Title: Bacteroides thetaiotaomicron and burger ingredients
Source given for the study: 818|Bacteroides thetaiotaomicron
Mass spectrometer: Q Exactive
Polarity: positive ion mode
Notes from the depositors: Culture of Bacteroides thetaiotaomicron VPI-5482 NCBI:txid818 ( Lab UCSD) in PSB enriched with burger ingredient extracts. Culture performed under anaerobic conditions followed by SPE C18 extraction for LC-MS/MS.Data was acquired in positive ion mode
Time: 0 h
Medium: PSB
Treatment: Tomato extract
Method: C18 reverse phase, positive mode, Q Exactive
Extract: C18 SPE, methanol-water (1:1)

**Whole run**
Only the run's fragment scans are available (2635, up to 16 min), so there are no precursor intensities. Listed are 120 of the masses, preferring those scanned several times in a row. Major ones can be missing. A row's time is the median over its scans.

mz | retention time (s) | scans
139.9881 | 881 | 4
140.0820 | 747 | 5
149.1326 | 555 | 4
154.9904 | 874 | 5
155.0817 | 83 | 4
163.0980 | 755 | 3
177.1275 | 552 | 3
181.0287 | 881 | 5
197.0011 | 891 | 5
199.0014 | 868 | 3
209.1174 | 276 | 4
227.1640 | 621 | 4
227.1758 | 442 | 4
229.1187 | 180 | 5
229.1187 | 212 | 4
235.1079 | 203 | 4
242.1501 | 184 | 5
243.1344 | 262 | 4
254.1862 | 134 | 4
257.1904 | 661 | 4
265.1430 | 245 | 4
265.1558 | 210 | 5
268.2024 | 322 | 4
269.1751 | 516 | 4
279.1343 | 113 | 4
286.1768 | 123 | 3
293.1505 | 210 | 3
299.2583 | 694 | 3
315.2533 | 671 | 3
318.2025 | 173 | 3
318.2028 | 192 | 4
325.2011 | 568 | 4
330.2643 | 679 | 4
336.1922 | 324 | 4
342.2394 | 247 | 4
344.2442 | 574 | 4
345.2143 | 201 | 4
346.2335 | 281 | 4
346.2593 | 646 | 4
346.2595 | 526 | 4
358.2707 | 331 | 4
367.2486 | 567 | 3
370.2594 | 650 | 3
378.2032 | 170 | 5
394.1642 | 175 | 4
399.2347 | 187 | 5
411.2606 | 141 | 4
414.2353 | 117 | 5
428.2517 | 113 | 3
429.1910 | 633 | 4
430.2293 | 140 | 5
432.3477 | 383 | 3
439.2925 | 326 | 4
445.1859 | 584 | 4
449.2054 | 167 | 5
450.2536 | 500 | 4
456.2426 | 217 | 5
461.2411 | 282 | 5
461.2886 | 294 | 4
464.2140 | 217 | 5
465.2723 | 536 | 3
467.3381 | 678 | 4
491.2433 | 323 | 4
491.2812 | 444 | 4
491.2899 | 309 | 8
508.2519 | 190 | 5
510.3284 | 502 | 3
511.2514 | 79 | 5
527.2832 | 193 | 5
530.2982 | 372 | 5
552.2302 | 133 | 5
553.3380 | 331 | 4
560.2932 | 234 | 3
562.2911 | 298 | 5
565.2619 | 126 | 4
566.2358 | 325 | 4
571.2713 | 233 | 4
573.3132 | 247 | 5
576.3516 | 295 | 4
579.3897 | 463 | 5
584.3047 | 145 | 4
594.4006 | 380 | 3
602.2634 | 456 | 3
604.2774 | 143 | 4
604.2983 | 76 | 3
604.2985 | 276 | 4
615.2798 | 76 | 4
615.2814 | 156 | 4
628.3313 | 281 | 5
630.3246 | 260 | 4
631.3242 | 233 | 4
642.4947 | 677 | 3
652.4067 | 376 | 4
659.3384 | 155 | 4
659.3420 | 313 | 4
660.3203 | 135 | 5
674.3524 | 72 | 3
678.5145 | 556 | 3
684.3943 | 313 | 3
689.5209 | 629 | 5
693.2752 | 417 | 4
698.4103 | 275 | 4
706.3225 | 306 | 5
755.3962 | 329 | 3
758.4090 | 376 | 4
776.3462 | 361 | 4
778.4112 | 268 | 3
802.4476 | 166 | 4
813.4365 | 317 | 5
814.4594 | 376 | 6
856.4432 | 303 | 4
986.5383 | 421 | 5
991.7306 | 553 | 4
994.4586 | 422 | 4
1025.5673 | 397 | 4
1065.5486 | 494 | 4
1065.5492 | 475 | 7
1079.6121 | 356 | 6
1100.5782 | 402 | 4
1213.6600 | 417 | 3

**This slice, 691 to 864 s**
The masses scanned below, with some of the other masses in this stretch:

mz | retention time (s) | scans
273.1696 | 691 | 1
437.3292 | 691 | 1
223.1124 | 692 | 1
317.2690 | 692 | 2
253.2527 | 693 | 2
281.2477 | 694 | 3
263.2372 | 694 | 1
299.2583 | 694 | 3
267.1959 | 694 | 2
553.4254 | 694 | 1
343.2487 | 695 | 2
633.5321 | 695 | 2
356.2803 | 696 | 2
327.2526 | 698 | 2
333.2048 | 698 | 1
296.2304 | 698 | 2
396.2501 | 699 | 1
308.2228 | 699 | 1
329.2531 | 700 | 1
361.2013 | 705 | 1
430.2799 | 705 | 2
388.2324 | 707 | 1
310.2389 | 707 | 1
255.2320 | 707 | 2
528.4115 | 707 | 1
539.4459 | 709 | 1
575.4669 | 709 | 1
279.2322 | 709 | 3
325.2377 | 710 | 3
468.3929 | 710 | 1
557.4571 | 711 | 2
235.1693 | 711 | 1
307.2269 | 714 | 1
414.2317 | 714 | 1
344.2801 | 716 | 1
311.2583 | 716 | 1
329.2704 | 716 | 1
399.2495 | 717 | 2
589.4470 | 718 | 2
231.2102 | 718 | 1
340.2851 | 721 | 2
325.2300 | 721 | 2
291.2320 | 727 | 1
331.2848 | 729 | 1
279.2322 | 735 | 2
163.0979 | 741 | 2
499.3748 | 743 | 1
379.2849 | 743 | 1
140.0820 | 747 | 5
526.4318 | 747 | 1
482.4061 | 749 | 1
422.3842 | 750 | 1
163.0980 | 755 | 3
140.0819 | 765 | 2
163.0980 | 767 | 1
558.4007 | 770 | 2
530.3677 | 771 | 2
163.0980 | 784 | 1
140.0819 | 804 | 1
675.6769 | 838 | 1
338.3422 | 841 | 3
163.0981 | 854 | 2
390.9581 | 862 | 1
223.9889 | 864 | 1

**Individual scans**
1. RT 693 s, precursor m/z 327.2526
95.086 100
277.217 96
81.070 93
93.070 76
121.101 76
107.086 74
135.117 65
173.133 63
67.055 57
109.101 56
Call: Likely formula C19H34O4 ([M+H]+, ion C19H35O4+). Confidence 0.80. Likely class: Fatty Acyls.
Peak assignments:
  67.055 = C5H7+
  81.070 = C6H9+
  93.070 = C7H9+
  95.086 = C7H11+
  107.086 = C8H11+
  109.101 = C8H13+
  121.101 = C9H13+
  135.117 = C10H15+
  173.133 = C13H17+
  277.217 = C18H29O2+

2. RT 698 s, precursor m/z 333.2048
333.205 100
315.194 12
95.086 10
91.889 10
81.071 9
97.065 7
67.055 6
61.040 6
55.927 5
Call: Ion formula C18H30NaO4+; adduct and structure open. Another ion of the same compound would help confirm this. Confidence 0.90.
Peak assignments:
  67.055 = C5H7+
  81.071 = C6H9+
  95.086 = C7H11+
  97.065 = C6H9O+
  315.194 = C18H28NaO3+
  333.205 = precursor

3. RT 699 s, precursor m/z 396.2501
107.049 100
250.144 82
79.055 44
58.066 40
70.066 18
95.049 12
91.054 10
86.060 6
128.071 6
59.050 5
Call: Ranked ion formulas (unconfirmed): C20H34N3O5+ 0.62. Top candidate: [M+H]+ of C20H33N3O5. If C20H34N3O5+: assigned product ions: 250.144 C14H20NO3+, 128.071 C6H10NO2+, 107.049 C7H7O+, 95.049 C6H7O+, 91.054 C7H7+, 86.060 C4H8NO+, 79.055 C6H7+, 70.066 C4H8N+, 59.050 C3H7O+, 58.066 C3H8N+. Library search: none.

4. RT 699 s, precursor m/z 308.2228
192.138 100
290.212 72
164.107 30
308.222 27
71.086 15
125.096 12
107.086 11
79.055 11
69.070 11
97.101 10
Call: Likely formula C18H29NO3 ([M+H]+, ion C18H30NO3+). Confidence 0.91.
Peak assignments:
  69.070 = C5H9+
  71.086 = C5H11+
  79.055 = C6H7+
  97.101 = C7H13+
  107.086 = C8H11+
  125.096 = C8H13O+
  164.107 = C10H14NO+
  192.138 = C12H18NO+
  290.212 = C18H28NO2+
  308.222 = precursor

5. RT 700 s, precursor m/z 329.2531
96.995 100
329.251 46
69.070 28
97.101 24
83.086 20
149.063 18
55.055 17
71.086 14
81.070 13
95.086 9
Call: Small ions: 97.101 C7H13+, 95.086 C7H11+, 83.086 C6H11+, 81.070 C6H9+, 71.086 C5H11+, 69.070 C5H9+, 55.055 C4H7+. No formula scored well. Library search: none.

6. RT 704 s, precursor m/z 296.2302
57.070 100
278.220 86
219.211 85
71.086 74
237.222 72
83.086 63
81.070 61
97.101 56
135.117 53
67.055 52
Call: Best ion formula, uncertain: C18H31O3+. What was isolated is the M+1 isotope of that ion. Confidence 0.90.

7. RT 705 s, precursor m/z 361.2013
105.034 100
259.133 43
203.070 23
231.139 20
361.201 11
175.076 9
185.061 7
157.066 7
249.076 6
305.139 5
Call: Ion formula C21H29O5+; adduct and structure open. Confidence 0.99.
Peak assignments:
  105.034 = C7H5O+
  157.066 = C11H9O+
  175.076 = C11H11O2+
  185.061 = C12H9O2+
  203.070 = C12H11O3+
  231.139 = C15H19O2+
  249.076 = C13H13O5+
  259.133 = C16H19O3+
  305.139 = C17H21O5+
  361.201 = precursor

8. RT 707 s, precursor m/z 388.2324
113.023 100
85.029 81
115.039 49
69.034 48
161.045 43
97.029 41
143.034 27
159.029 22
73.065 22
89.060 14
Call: Ranked ion formulas (unconfirmed): C19H34NO7+ 0.53. If C19H34NO7+: peaks explained: 161.045 C6H9O5+, 159.029 C6H7O5+, 143.034 C6H7O4+, 115.039 C5H7O3+, 113.023 C5H5O3+, 97.029 C5H5O2+, 89.060 C4H9O2+, 85.029 C4H5O2+, 73.065 C4H9O+, 69.034 C4H5O+. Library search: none.

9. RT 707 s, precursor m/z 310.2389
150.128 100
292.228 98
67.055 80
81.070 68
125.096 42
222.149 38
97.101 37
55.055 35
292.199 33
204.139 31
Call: Ion formula C18H32NO3+; adduct and structure open. Confidence 0.99.
Peak assignments:
  55.055 = C4H7+
  67.055 = C5H7+
  81.070 = C6H9+
  97.101 = C7H13+
  125.096 = C8H13O+
  150.128 = C10H16N+
  222.149 = C13H20NO2+
  292.228 = C18H30NO2+

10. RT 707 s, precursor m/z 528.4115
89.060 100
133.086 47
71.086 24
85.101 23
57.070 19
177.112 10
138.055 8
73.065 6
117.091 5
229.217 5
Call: [M+NH4]+ of C26H54O9; probably CCCCCCCCCCOCCOCCOCCOCCOCCOCCOCCOCCO or a near isomer. Confidence 0.71. Likely class: Organooxygen compounds.
Peak assignments:
  57.070 = C4H9+
  71.086 = C5H11+
  73.065 = C4H9O+
  85.101 = C6H13+
  89.060 = C4H9O2+
  117.091 = C6H13O2+
  133.086 = C6H13O3+
  177.112 = C8H17O4+
  229.217 = C14H29O2+

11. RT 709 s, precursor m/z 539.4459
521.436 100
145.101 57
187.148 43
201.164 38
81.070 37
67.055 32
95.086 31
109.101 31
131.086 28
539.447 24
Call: Best ion formula, uncertain: C36H59O3+. Confidence 0.78.
Peak assignments:
  67.055 = C5H7+
  81.070 = C6H9+
  95.086 = C7H11+
  109.101 = C8H13+
  131.086 = C10H11+
  145.101 = C11H13+
  187.148 = C14H19+
  201.164 = C15H21+
  521.436 = C36H57O2+
  539.447 = precursor

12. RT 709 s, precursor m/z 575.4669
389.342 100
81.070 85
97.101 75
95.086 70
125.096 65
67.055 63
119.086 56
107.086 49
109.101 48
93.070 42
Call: Best ion formula, uncertain: C36H63O5+. Another ion of the same compound would help confirm this. Confidence 0.80.
Peak assignments:
  67.055 = C5H7+
  81.070 = C6H9+
  93.070 = C7H9+
  95.086 = C7H11+
  97.101 = C7H13+
  107.086 = C8H11+
  109.101 = C8H13+
  119.086 = C9H11+
  125.096 = C8H13O+
  389.342 = C26H45O2+

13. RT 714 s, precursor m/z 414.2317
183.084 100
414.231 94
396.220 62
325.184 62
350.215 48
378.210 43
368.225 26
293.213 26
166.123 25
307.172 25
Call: Likely formula C21H35NO5S ([M+H]+, ion C21H36NO5S+). Confidence 0.71.
Peak assignments:
  166.123 = C10H16NO+
  183.084 = C10H15OS+
  307.172 = C18H27O2S+
  325.184 = C18H29O3S+
  350.215 = C20H32NO2S+
  368.225 = C20H34NO3S+
  378.210 = C21H32NO3S+
  396.220 = C21H34NO4S+
  414.231 = precursor

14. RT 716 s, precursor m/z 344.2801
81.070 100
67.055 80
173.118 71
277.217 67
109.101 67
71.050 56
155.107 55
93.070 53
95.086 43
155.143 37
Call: Ion formula C19H38NO4+; adduct and structure open. Confidence 1.00. Likely class: Fatty Acyls.
Peak assignments:
  67.055 = C5H7+
  71.050 = C4H7O+
  81.070 = C6H9+
  93.070 = C7H9+
  95.086 = C7H11+
  109.101 = C8H13+
  155.107 = C9H15O2+
  155.143 = C10H19O+
  173.118 = C9H17O3+
  277.217 = C18H29O2+

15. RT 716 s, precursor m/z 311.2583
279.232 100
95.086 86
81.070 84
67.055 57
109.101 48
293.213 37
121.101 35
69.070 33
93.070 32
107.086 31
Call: Ion formula C19H35O3+; adduct and structure open. Confidence 1.00.
Peak assignments:
  67.055 = C5H7+
  69.070 = C5H9+
  81.070 = C6H9+
  93.070 = C7H9+
  95.086 = C7H11+
  107.086 = C8H11+
  109.101 = C8H13+
  121.101 = C9H13+
  279.232 = C18H31O2+

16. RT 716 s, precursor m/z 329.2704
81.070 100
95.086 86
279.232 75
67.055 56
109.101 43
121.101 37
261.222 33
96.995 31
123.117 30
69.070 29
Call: Likely formula C19H36O4 ([M+H]+, ion C19H37O4+). Confidence 0.85.
Peak assignments:
  67.055 = C5H7+
  69.070 = C5H9+
  81.070 = C6H9+
  95.086 = C7H11+
  109.101 = C8H13+
  121.101 = C9H13+
  123.117 = C9H15+
  261.222 = C18H29O+
  279.232 = C18H31O2+

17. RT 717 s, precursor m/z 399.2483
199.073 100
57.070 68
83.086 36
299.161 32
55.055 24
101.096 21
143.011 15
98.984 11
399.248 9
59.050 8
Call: The ion is best explained as C20H35N2O6+.
Peak assignments:
  55.055 = C4H7+
  57.070 = C4H9+
  59.050 = C3H7O+
  83.086 = C6H11+
  101.096 = C6H13O+
  299.161 = C14H23N2O5+
  399.248 = precursor

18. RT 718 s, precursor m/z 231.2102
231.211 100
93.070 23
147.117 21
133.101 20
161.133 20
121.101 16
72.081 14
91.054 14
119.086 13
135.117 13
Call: Small ions: 161.133 C12H17+, 147.117 C11H15+, 135.117 C10H15+, 133.101 C10H13+, 121.101 C9H13+, 119.086 C9H11+, 93.070 C7H9+, 91.054 C7H7+. No formula scored well. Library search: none.

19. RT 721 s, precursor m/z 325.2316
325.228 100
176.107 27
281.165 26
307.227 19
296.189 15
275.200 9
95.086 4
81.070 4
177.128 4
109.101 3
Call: Small ions: 109.101 C8H13+, 95.086 C7H11+, 81.070 C6H9+. No formula scored well. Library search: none.

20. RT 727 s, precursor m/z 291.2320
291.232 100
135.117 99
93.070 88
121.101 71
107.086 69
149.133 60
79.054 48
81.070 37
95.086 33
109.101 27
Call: Ion formula C19H31O2+; adduct and structure open. Confidence 1.00.
Peak assignments:
  79.054 = C6H7+
  81.070 = C6H9+
  93.070 = C7H9+
  95.086 = C7H11+
  107.086 = C8H11+
  109.101 = C8H13+
  121.101 = C9H13+
  135.117 = C10H15+
  149.133 = C11H17+
  291.232 = precursor

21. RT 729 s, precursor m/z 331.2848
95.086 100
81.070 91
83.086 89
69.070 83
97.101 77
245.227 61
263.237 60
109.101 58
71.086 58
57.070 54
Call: Likely formula C19H38O4 ([M+H]+, ion C19H39O4+). Confidence 0.98.
Peak assignments:
  57.070 = C4H9+
  69.070 = C5H9+
  71.086 = C5H11+
  81.070 = C6H9+
  83.086 = C6H11+
  95.086 = C7H11+
  97.101 = C7H13+
  109.101 = C8H13+
  245.227 = C18H29+
  263.237 = C18H31O+
Chance of each structure for C19H38O4 [M+H]+:
  methyl 9,18-dihydroxyoctadecanoate, COC(=O)CCCCCCCC(O)CCCCCCCCCO, p=18%
  methyl 10,18-dihydroxyoctadecanoate, COC(=O)CCCCCCCCC(O)CCCCCCCCO, p=16%
  methyl 9,10-dihydroxyoctadecanoate, CCCCCCCCC(O)C(O)CCCCCCCC(=O)OC, p=4%
  none of these, p=62%

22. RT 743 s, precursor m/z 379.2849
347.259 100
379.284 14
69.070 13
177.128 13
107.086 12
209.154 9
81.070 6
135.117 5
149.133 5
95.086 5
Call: Ion formula C23H39O4+; adduct and structure open. Confidence 0.99.
Peak assignments:
  69.070 = C5H9+
  81.070 = C6H9+
  95.086 = C7H11+
  107.086 = C8H11+
  135.117 = C10H15+
  149.133 = C11H17+
  177.128 = C12H17O+
  209.154 = C13H21O2+
  347.259 = C22H35O3+
  379.284 = precursor

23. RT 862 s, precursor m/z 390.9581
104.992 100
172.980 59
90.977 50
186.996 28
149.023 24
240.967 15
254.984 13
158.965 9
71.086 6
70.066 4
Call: Reads as inorganic or metal-containing ion. Confidence 0.80.

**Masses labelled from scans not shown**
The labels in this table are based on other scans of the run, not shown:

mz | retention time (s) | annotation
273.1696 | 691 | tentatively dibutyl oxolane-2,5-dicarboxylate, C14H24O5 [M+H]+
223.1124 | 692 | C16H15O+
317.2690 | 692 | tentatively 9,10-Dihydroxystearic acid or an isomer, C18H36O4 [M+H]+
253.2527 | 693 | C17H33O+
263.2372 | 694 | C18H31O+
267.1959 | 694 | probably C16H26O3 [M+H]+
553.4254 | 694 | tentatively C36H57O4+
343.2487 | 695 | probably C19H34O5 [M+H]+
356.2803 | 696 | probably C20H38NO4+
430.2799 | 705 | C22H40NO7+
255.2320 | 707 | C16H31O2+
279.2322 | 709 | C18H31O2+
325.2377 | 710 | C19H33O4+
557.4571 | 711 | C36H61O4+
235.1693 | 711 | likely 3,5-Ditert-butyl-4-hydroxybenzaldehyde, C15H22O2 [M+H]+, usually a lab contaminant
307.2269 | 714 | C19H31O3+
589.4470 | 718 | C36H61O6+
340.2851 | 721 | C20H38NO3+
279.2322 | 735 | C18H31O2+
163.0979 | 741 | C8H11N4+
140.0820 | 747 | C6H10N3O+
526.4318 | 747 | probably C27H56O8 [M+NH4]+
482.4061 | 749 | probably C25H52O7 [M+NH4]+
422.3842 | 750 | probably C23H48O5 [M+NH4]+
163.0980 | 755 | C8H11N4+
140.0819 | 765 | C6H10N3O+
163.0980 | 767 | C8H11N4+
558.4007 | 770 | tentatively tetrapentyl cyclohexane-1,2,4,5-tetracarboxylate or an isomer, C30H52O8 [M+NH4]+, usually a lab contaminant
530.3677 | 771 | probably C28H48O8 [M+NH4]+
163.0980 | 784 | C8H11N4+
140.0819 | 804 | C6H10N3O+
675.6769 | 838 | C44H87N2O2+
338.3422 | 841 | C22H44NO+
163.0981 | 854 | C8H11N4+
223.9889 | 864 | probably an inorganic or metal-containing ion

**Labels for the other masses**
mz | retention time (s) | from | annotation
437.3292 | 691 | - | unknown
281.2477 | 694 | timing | probably [M+H-2H2O]+ of the molecule that gives 317.2690 (tentatively 9,10-Dihydroxystearic acid or an isomer)
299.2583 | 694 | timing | probably [M+H-H2O]+ of the molecule that gives 317.2690 (tentatively 9,10-Dihydroxystearic acid or an isomer)
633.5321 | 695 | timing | probably [2M+H]+ of the molecule that gives 317.2690 (tentatively 9,10-Dihydroxystearic acid or an isomer)
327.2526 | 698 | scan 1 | probably C19H34O4 [M+H]+
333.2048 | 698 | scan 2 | probably C18H30NaO4+
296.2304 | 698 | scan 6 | perhaps an isotope peak of C18H31O3+
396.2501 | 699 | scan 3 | unknown
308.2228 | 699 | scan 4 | probably C18H29NO3 [M+H]+
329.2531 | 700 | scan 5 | unknown
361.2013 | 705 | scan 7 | C21H29O5+
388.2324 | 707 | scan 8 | unknown
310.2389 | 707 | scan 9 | C18H32NO3+
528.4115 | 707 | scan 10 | likely CCCCCCCCCCOCCOCCOCCOCCOCCOCCOCCOCCO or an isomer, C26H54O9 [M+NH4]+, usually a lab contaminant
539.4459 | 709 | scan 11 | tentatively C36H59O3+
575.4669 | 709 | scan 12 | tentatively C36H63O5+
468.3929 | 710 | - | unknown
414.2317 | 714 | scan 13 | probably C21H35NO5S [M+H]+
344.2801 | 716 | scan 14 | C19H38NO4+
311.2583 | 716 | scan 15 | C19H35O3+
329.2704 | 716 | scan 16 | probably C19H36O4 [M+H]+
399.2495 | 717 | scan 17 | C20H35N2O6+
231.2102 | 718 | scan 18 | unknown
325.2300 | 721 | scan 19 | unknown
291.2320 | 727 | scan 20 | C19H31O2+
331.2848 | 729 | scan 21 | probably C19H38O4 [M+H]+
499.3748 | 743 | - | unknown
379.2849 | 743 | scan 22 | C23H39O4+
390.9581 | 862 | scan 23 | probably an inorganic or metal-containing ion

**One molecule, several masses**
- At 692 s, 4 masses probably come from one molecule, tentatively 9,10-Dihydroxystearic acid or an isomer (C18H36O4): 317.2690 [M+H]+, 299.2583 [M+H-H2O]+, 281.2477 [M+H-2H2O]+ and 633.5321 [2M+H]+.